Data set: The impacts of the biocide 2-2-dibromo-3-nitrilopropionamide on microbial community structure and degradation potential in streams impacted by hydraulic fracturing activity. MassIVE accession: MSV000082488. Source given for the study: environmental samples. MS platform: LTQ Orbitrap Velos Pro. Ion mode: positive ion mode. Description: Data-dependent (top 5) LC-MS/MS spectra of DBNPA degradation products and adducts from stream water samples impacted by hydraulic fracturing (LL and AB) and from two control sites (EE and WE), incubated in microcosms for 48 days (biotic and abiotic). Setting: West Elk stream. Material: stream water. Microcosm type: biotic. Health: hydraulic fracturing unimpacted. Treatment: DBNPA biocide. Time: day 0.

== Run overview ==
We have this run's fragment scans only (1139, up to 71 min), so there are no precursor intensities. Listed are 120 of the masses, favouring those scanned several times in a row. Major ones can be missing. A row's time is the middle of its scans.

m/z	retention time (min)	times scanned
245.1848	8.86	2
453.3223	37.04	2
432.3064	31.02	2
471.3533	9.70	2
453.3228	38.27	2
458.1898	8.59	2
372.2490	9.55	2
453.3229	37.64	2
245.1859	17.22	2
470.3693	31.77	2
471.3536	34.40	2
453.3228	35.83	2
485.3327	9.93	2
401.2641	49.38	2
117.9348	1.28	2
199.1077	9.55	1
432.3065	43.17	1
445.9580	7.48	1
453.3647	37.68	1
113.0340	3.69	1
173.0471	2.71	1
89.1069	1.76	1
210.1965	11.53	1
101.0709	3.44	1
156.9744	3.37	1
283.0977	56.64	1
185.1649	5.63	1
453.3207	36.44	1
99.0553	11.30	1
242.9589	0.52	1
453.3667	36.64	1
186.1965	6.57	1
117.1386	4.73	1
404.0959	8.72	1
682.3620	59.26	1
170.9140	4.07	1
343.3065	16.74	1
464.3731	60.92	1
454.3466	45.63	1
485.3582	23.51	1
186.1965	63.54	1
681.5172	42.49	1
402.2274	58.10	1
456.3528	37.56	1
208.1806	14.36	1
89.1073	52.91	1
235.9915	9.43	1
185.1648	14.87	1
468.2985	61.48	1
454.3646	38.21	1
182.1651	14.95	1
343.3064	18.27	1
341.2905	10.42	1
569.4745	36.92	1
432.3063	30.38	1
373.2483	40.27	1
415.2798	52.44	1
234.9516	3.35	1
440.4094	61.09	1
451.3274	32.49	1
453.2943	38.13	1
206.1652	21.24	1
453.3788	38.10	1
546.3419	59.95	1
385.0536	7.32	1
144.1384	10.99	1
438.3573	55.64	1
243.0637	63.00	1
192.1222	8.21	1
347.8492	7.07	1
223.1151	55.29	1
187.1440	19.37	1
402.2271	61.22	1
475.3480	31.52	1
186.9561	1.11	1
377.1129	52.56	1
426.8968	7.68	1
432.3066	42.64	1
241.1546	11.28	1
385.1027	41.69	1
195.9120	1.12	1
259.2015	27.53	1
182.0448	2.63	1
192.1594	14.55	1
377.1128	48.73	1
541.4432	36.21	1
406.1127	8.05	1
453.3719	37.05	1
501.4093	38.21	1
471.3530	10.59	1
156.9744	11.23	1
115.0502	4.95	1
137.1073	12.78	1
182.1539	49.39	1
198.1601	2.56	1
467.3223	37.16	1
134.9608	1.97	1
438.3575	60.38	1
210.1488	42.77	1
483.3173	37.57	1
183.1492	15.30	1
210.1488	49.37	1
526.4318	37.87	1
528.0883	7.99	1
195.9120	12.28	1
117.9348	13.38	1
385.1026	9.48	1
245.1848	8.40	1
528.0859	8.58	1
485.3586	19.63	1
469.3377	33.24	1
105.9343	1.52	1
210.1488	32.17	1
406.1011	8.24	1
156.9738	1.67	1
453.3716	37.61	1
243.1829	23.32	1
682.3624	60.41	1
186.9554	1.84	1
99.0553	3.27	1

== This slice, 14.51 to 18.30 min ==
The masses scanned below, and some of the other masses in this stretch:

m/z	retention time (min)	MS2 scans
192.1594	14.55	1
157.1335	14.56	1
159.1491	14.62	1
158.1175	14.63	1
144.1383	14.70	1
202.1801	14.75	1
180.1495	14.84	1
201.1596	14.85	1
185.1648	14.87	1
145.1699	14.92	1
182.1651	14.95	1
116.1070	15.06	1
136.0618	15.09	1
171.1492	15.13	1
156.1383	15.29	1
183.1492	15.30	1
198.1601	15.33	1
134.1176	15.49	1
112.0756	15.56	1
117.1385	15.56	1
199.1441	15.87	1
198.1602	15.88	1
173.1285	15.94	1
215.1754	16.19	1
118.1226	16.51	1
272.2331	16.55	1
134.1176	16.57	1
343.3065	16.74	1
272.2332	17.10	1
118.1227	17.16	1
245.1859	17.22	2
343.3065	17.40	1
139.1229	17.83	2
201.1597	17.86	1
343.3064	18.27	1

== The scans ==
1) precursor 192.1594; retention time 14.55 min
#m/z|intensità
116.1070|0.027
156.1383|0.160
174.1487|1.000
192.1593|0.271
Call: Tentatively Triisopropanolamine, CC(O)CN(CC(C)O)CC(C)O or a related isomer (C9H21NO3, [M+H]+). Confidence 0.61.
Fragment ions:
m/z 156.1383 C9H18NO+ (2 H2O lost)
m/z 174.1487 C9H20NO2+ (H2O lost)
m/z 192.1593 C9H22NO3+ (precursor)
Candidates for C9H21NO3 [M+H]+, with the chance of each:
26% Triisopropanolamine, CC(O)CN(CC(C)O)CC(C)O
74% none of these

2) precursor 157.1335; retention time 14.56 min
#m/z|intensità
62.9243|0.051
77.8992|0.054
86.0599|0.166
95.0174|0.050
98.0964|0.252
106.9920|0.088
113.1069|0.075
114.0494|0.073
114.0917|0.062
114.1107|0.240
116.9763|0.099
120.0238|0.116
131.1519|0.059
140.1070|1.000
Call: The ion is C8H17N2O+. This ion alone may not settle the call. Confidence 0.92.
Fragment ions:
m/z 86.0599 C4H8NO+ (C4H9N lost)
m/z 98.0964 C6H12N+ (C2H5NO lost)
m/z 113.1069 C6H13N2+ (C2H4O lost)
m/z 114.0917 C6H12NO+ (C2H5N lost)
m/z 140.1070 C8H14NO+ (NH3 lost)

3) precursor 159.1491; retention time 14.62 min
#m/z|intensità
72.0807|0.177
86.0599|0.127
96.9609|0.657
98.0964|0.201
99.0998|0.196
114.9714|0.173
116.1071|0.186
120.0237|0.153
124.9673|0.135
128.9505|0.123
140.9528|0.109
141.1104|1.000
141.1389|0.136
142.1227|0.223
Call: Ion C8H19N2O+, likely [M+H]+ of C8H18N2O; structure open. Much of the strong signal is not assigned to this ion.

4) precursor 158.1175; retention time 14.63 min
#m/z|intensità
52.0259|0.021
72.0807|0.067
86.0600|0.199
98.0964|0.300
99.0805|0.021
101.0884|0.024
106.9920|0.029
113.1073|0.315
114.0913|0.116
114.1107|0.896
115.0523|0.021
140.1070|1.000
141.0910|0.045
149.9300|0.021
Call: Ion C8H16NO2+, likely [M+H]+ of C8H15NO2; structure open. Confidence 0.82.
Fragment ions:
m/z 72.0807 C4H10N+ (C4H6O2 lost)
m/z 86.0600 C4H8NO+ (C4H8O lost)
m/z 98.0964 C6H12N+ (C2H4O2 lost)
m/z 114.0913 C6H12NO+ (C2H4O lost)
m/z 140.1070 C8H14NO+ (H2O lost)
m/z 141.0910 C8H13O2+ (NH3 lost)

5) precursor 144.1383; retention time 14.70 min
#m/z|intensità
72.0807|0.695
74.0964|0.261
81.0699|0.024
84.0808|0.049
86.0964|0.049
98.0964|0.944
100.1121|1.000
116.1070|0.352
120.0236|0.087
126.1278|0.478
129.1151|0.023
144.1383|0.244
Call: Ion C8H18NO+, likely [M+H]+ of C8H17NO; structure open. Confidence 0.91.
Fragment ions:
m/z 72.0807 C4H10N+ (C4H8O lost)
m/z 74.0964 C4H12N+ (C4H6O lost)
m/z 84.0808 C5H10N+ (C3H8O lost)
m/z 86.0964 C5H12N+ (C3H6O lost)
m/z 98.0964 C6H12N+ (C2H6O lost)
m/z 100.1121 C6H14N+ (C2H4O lost)
m/z 116.1070 C6H14NO+ (C2H4 lost)
m/z 126.1278 C8H16N+ (H2O lost)
m/z 144.1383 C8H18NO+ (precursor)
Candidates for C8H17NO [M+H]+, with the chance of each:
13% 3-(diethylamino)butan-2-one, CCN(CC)C(C)C(C)=O
87% none of these

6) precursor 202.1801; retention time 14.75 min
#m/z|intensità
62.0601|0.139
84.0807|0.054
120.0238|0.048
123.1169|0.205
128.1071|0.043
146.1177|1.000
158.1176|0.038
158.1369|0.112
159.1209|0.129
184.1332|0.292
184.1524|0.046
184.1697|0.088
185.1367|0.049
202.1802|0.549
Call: Tentatively 4-Hydroxy-1-(2-hydroxyethyl)-2,2,6,6-tetramethylpiperidine, CC1(C)CC(O)CC(C)(C)N1CCO or a related isomer (C11H23NO2, [M+H]+). Confidence 0.61.
Fragment ions:
m/z 62.0601 C2H8NO+
m/z 84.0807 C5H10N+
m/z 123.1169 C9H15+
m/z 128.1071 C7H14NO+ (C4H10O lost)
m/z 146.1177 C7H16NO2+ (C4H8 lost)
m/z 184.1697 C11H22NO+ (H2O lost)
m/z 202.1802 C11H24NO2+ (precursor)
Candidates for C11H23NO2 [M+H]+, with the chance of each:
22% 4-Hydroxy-1-(2-hydroxyethyl)-2,2,6,6-tetramethylpiperidine, CC1(C)CC(O)CC(C)(C)N1CCO
4% 1-(2-hydroxyethyl)-2,2,5,5-tetramethylpiperidin-4-ol, CC1(C)CN(CCO)C(C)(C)CC1O
74% none of these

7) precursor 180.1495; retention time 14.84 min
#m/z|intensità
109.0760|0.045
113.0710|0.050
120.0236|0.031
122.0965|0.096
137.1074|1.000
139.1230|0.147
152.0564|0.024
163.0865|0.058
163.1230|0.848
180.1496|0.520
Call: Ion C10H18N3+, likely [M+H]+ of C10H17N3; structure open. Confidence 0.77.
Fragment ions:
m/z 109.0760 C6H9N2+ (C4H9N lost)
m/z 122.0965 C8H12N+ (C2H6N2 lost)
m/z 137.1074 C8H13N2+ (C2H5N lost)
m/z 139.1230 C8H15N2+ (C2H3N lost)
m/z 163.1230 C10H15N2+ (NH3 lost)
m/z 180.1496 C10H18N3+ (precursor)

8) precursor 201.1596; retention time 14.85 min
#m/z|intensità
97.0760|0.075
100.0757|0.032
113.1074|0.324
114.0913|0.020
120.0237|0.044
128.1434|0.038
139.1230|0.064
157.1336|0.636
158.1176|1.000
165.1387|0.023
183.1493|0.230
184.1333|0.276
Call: The ion is C10H21N2O2+. Confidence 0.99.
Fragment ions:
m/z 97.0760 C5H9N2+
m/z 113.1074 C6H13N2+ (C4H8O2 lost)
m/z 139.1230 C8H15N2+ (C2H6O2 lost)
m/z 157.1336 C8H17N2O+ (C2H4O lost)
m/z 158.1176 C8H16NO2+ (C2H5N lost)
m/z 183.1493 C10H19N2O+ (H2O lost)
m/z 184.1333 C10H18NO2+ (NH3 lost)

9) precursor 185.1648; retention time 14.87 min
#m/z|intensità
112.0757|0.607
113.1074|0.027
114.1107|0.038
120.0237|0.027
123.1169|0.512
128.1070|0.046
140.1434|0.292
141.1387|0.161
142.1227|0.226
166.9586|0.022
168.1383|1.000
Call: The ion is C10H21N2O+. Confidence 1.00.
Fragment ions:
m/z 112.0757 C6H10NO+ (C4H11N lost)
m/z 123.1169 C9H15+ (CH6N2O lost)
m/z 128.1070 C7H14NO+ (C3H7N lost)
m/z 140.1434 C9H18N+ (CH3NO lost)
m/z 141.1387 C8H17N2+ (C2H4O lost)
m/z 142.1227 C8H16NO+ (C2H5N lost)
m/z 168.1383 C10H18NO+ (NH3 lost)

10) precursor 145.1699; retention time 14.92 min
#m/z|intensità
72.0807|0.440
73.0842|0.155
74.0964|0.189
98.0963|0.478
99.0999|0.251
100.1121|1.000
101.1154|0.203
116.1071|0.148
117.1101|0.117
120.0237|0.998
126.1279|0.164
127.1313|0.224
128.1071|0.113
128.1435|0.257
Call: Ion C8H21N2+, likely [M+H]+ of C8H20N2; structure open. Much of the strong signal is not assigned to this ion.

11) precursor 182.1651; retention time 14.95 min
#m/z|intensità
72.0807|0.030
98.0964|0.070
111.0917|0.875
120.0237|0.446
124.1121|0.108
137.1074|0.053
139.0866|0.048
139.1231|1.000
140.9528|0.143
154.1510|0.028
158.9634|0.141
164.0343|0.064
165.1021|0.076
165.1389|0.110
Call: Ion C10H20N3+, likely [M+H]+ of C10H19N3; structure open. Confidence 0.96.
Fragment ions:
m/z 98.0964 C6H12N+ (C4H8N2 lost)
m/z 111.0917 C6H11N2+ (C4H9N lost)
m/z 124.1121 C8H14N+ (C2H6N2 lost)
m/z 137.1074 C8H13N2+ (C2H7N lost)
m/z 139.1231 C8H15N2+ (C2H5N lost)
m/z 165.1389 C10H17N2+ (NH3 lost)

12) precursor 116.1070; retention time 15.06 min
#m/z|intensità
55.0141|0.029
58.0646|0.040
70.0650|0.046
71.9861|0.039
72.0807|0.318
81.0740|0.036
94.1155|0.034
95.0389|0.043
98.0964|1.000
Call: The ion is C6H14NO+. Confidence 1.00.
Fragment ions:
m/z 58.0646 C3H8N+ (C3H6O lost)
m/z 70.0650 C4H8N+ (C2H6O lost)
m/z 72.0807 C4H10N+ (C2H4O lost)
m/z 98.0964 C6H12N+ (H2O lost)

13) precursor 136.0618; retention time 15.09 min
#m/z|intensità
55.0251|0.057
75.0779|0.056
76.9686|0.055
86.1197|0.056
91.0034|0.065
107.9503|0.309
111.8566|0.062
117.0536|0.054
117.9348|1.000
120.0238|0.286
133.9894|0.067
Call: Ion formula probably C5H6N5+. Much of the strong signal is not assigned to this ion.

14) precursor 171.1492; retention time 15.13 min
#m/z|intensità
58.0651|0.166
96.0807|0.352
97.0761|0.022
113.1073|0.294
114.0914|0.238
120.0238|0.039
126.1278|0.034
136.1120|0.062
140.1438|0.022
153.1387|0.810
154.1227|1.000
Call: Ion C9H19N2O+, likely [M+H]+ of C9H18N2O; structure open. Confidence 0.83.
Fragment ions:
m/z 58.0651 C3H8N+
m/z 96.0807 C6H10N+ (C3H9NO lost)
m/z 113.1073 C6H13N2+ (C3H6O lost)
m/z 114.0914 C6H12NO+ (C3H7N lost)
m/z 136.1120 C9H14N+ (H2O + NH3 lost)
m/z 153.1387 C9H17N2+ (H2O lost)
m/z 154.1227 C9H16NO+ (NH3 lost)

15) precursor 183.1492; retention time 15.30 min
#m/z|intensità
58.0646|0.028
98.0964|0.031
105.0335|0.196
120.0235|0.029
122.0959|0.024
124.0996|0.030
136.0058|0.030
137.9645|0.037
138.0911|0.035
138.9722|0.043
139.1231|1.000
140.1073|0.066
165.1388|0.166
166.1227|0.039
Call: Ion C10H19N2O+, likely [M+H]+ of C10H18N2O; structure open. Confidence 0.94.
Fragment ions:
m/z 139.1231 C8H15N2+ (C2H4O lost)
m/z 140.1073 C8H14NO+ (C2H5N lost)
m/z 165.1388 C10H17N2+ (H2O lost)

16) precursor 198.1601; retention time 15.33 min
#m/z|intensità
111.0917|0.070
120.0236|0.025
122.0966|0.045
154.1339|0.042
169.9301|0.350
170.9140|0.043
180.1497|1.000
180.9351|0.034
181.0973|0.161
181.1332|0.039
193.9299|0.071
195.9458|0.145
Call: The ion is C10H20N3O+. Confidence 0.97.
Fragment ions:
m/z 111.0917 C6H11N2+ (C4H9NO lost)
m/z 122.0966 C8H12N+ (C2H8N2O lost)
m/z 154.1339 C8H16N3+ (C2H4O lost)
m/z 180.1497 C10H18N3+ (H2O lost)

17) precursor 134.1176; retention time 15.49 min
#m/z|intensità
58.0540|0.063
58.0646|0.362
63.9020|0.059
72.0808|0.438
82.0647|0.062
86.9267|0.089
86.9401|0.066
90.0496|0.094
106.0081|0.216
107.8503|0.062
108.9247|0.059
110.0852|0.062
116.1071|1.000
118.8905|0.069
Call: Ion formula probably C6H16NO2+. This ion alone may not settle the call. Confidence 0.89.
Fragment ions:
m/z 58.0646 C3H8N+ (C3H8O2 lost)
m/z 72.0808 C4H10N+ (C2H6O2 lost)
m/z 82.0647 C5H8N+
m/z 116.1071 C6H14NO+ (H2O lost)

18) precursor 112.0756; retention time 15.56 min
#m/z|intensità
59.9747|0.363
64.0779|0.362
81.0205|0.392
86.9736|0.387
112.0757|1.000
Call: The ion is C6H10NO+.

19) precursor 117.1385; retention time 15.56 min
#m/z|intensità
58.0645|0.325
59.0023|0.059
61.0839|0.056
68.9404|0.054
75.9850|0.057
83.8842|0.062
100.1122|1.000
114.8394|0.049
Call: Ion C6H17N2+, likely [M+H]+ of C6H16N2; structure open. Confidence 0.96.
Fragment ions:
m/z 58.0645 C3H8N+ (C3H9N lost)
m/z 100.1122 C6H14N+ (NH3 lost)
Candidates for C6H16N2 [M+H]+, with the chance of each:
5% 2-propan-2-ylpropane-1,3-diamine, CC(C)C(CN)CN
4% 1,6-Hexanediamine, NCCCCCCN
4% 2,3-dimethylbutane-1,1-diamine, CC(C)C(C)C(N)N
87% none of these

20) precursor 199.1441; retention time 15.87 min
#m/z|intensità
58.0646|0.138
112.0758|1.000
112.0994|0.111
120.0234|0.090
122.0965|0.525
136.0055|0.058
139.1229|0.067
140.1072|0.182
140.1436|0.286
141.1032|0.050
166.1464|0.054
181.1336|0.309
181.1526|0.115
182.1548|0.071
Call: The ion is C10H19N2O2+. Confidence 0.98.
Fragment ions:
m/z 58.0646 C3H8N+
m/z 112.0758 C6H10NO+ (C4H9NO lost)
m/z 122.0965 C8H12N+ (C2H7NO2 lost)
m/z 139.1229 C8H15N2+ (C2H4O2 lost)
m/z 140.1072 C8H14NO+ (C2H5NO lost)
m/z 140.1436 C9H18N+ (CHNO2 lost)
m/z 141.1032 C7H13N2O+ (C3H6O lost)
m/z 181.1336 C10H17N2O+ (H2O lost)

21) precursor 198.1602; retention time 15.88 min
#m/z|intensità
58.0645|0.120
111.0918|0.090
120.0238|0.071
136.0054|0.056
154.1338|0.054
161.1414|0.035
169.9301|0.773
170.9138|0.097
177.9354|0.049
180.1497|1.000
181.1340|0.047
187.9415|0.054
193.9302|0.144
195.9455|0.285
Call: The ion is C10H20N3O+. A better scan would help confirm this. Much of the strong signal is not assigned to this ion.

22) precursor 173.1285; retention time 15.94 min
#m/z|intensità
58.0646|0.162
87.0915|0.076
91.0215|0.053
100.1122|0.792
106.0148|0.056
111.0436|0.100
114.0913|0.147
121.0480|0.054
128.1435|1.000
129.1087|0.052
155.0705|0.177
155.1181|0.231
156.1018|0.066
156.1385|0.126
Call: Ion C8H17N2O2+, likely [M+H]+ of C8H16N2O2; structure open. A better scan would help confirm this. Confidence 0.72.
Fragment ions:
m/z 58.0646 C3H8N+
m/z 87.0915 C4H11N2+ (C4H6O2 lost)
m/z 100.1122 C6H14N+ (C2H3NO2 lost)
m/z 114.0913 C6H12NO+ (C2H5NO lost)
m/z 155.1181 C8H15N2O+ (H2O lost)
m/z 156.1018 C8H14NO2+ (NH3 lost)

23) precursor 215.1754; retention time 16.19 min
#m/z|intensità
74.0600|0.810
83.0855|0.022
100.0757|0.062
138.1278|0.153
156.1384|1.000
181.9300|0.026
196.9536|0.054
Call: Ion C11H23N2O2+, likely [M+H]+ of C11H22N2O2; structure open. Confidence 0.88.
Fragment ions:
m/z 74.0600 C3H8NO+
m/z 100.0757 C5H10NO+
m/z 138.1278 C9H16N+ (C2H7NO2 lost)
m/z 156.1384 C9H18NO+ (C2H5NO lost)

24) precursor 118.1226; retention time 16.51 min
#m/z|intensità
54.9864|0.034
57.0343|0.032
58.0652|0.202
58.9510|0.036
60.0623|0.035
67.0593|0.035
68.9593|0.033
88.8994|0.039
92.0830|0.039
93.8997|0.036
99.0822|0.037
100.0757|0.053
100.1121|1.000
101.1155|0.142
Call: Ion formula probably C6H16NO+. The call may need more than this one scan. Confidence 0.84.
Fragment ions:
m/z 58.0652 C3H8N+ (C3H8O lost)
m/z 100.1121 C6H14N+ (H2O lost)

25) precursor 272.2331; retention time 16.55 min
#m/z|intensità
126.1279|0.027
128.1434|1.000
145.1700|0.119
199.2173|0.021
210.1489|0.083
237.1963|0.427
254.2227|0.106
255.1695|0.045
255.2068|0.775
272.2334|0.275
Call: The ion is C14H30N3O2+. Confidence 0.96.
Fragment ions:
m/z 128.1434 C8H18N+
m/z 145.1700 C8H21N2+
m/z 237.1963 C14H25N2O+ (H2O + NH3 lost)
m/z 254.2227 C14H28N3O+ (H2O lost)
m/z 255.2068 C14H27N2O2+ (NH3 lost)
m/z 272.2334 C14H30N3O2+ (precursor)

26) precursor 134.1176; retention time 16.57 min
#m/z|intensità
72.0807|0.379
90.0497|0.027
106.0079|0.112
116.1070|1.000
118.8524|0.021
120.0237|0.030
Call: The ion is C6H16NO2+. This ion alone may not settle the call. Confidence 0.96.
Fragment ions:
m/z 72.0807 C4H10N+ (C2H6O2 lost)
m/z 116.1070 C6H14NO+ (H2O lost)

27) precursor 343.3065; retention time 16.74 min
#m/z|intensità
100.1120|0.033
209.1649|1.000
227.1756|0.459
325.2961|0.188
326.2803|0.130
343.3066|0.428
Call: The ion is C18H39N4O2+.

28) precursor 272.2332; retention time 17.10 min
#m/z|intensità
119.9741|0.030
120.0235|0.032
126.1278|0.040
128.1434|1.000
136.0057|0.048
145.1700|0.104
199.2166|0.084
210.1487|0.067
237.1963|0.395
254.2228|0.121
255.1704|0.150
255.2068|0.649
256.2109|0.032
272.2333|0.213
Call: The ion is C14H30N3O2+. Confidence 0.96.
Fragment ions:
m/z 128.1434 C8H18N+
m/z 145.1700 C8H21N2+
m/z 199.2166 C12H27N2+ (C2H3NO2 lost)
m/z 237.1963 C14H25N2O+ (H2O + NH3 lost)
m/z 254.2228 C14H28N3O+ (H2O lost)
m/z 255.2068 C14H27N2O2+ (NH3 lost)
m/z 272.2333 C14H30N3O2+ (precursor)

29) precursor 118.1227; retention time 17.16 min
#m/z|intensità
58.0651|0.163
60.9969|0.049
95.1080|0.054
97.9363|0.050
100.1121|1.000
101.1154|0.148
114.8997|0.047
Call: Ion C6H16NO+, likely [M+H]+ of C6H15NO; structure open. Confidence 0.99.
Fragment ions:
m/z 58.0651 C3H8N+ (C3H8O lost)
m/z 100.1121 C6H14N+ (H2O lost)

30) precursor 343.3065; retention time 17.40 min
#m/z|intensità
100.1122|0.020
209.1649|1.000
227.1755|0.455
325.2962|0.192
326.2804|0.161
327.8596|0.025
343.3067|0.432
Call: The ion is C18H39N4O2+.

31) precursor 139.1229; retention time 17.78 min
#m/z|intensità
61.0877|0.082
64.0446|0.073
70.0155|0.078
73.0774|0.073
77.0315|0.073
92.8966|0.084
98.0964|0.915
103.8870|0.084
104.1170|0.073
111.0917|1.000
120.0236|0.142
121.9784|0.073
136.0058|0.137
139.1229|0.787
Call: Ion formula probably C8H15N2+. Confidence 0.89.
Fragment ions:
m/z 98.0964 C6H12N+ (C2H3N lost)
m/z 111.0917 C6H11N2+ (C2H4 lost)
m/z 139.1229 C8H15N2+ (precursor)

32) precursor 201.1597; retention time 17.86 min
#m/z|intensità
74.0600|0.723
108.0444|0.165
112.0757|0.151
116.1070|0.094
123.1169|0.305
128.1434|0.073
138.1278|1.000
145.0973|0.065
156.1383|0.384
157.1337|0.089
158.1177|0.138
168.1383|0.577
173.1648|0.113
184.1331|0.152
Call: Ion C10H21N2O2+, likely [M+H]+ of C10H20N2O2; structure open. Confidence 0.94.
Fragment ions:
m/z 74.0600 C3H8NO+
m/z 108.0444 C6H6NO+
m/z 112.0757 C6H10NO+ (C4H11NO lost)
m/z 116.1070 C6H14NO+ (C4H7NO lost)
m/z 123.1169 C9H15+ (CH6N2O2 lost)
m/z 128.1434 C8H18N+ (C2H3NO2 lost)
m/z 138.1278 C9H16N+ (CH5NO2 lost)
m/z 145.0973 C6H13N2O2+ (C4H8 lost)
m/z 156.1383 C9H18NO+ (CH3NO lost)
m/z 157.1337 C8H17N2O+ (C2H4O lost)
m/z 158.1177 C8H16NO2+ (C2H5N lost)
m/z 173.1648 C9H21N2O+ (CO lost)
m/z 184.1331 C10H18NO2+ (NH3 lost)
Candidates for C10H20N2O2 [M+H]+, with the chance of each:
22% N-(1-hydroxy-2,2,6,6-tetramethylpiperidin-4-yl)formamide, CC1(C)CC(NC=O)CC(C)(C)N1O
5% 1-hydroxy-2,2,3,6,6-pentamethyl-4-nitrosopiperidine, CC1C(N=O)CC(C)(C)N(O)C1(C)C
73% none of these

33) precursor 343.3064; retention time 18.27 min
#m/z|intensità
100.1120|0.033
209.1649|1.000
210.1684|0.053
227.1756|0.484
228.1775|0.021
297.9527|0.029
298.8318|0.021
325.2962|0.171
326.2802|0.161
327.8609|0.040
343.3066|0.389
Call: The ion is C18H39N4O2+.

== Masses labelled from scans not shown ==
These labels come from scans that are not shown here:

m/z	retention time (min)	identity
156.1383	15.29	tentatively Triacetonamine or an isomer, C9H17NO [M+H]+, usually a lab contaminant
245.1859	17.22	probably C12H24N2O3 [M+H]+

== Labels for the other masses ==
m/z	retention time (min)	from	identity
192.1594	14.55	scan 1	tentatively Triisopropanolamine or an isomer, C9H21NO3 [M+H]+, usually a lab contaminant
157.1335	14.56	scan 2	probably C8H17N2O+
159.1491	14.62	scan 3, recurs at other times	probably C8H18N2O [M+H]+ (the spectrum may be mixed) (perhaps background, or a peak's tail)
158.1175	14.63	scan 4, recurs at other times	probably C8H15NO2 [M+H]+ (perhaps background, or a peak's tail)
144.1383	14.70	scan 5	probably C8H17NO [M+H]+
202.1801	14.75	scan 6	tentatively 4-Hydroxy-1-(2-hydroxyethyl)-2,2,6,6-tetramethylpiperidine or an isomer, C11H23NO2 [M+H]+, usually a lab contaminant
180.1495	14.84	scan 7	probably C10H17N3 [M+H]+
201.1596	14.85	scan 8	C10H21N2O2+
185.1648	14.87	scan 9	C10H21N2O+
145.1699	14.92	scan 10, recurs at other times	probably C8H20N2 [M+H]+ (the spectrum may be mixed) (perhaps background, or a peak's tail)
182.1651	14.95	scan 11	probably C10H19N3 [M+H]+
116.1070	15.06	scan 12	C6H14NO+
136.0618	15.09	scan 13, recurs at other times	tentatively C5H6N5+ (the spectrum may be mixed) (perhaps background, or a peak's tail)
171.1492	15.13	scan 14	probably C9H18N2O [M+H]+
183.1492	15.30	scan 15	probably C10H18N2O [M+H]+
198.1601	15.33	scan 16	C10H20N3O+
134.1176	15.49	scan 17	tentatively C6H16NO2+
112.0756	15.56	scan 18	probably C6H10NO+
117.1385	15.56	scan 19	probably C6H16N2 [M+H]+
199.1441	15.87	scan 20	C10H19N2O2+
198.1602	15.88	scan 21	probably C10H20N3O+ (the spectrum may be mixed)
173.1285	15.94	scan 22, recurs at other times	probably C8H16N2O2 [M+H]+ (perhaps background, or a peak's tail)
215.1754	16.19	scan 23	probably C11H22N2O2 [M+H]+
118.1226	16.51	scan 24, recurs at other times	tentatively C6H16NO+ (perhaps background, or a peak's tail)
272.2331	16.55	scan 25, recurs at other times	C14H30N3O2+ (perhaps background, or a peak's tail)
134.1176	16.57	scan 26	probably C6H16NO2+
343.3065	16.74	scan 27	probably C18H39N4O2+
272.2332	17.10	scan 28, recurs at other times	C14H30N3O2+ (perhaps background, or a peak's tail)
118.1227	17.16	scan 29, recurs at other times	probably C6H15NO [M+H]+ (perhaps background, or a peak's tail)
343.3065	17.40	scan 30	probably C18H39N4O2+
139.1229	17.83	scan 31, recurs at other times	tentatively C8H15N2+ (perhaps background, or a peak's tail)
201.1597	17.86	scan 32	probably C10H20N2O2 [M+H]+
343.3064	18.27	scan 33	probably C18H39N4O2+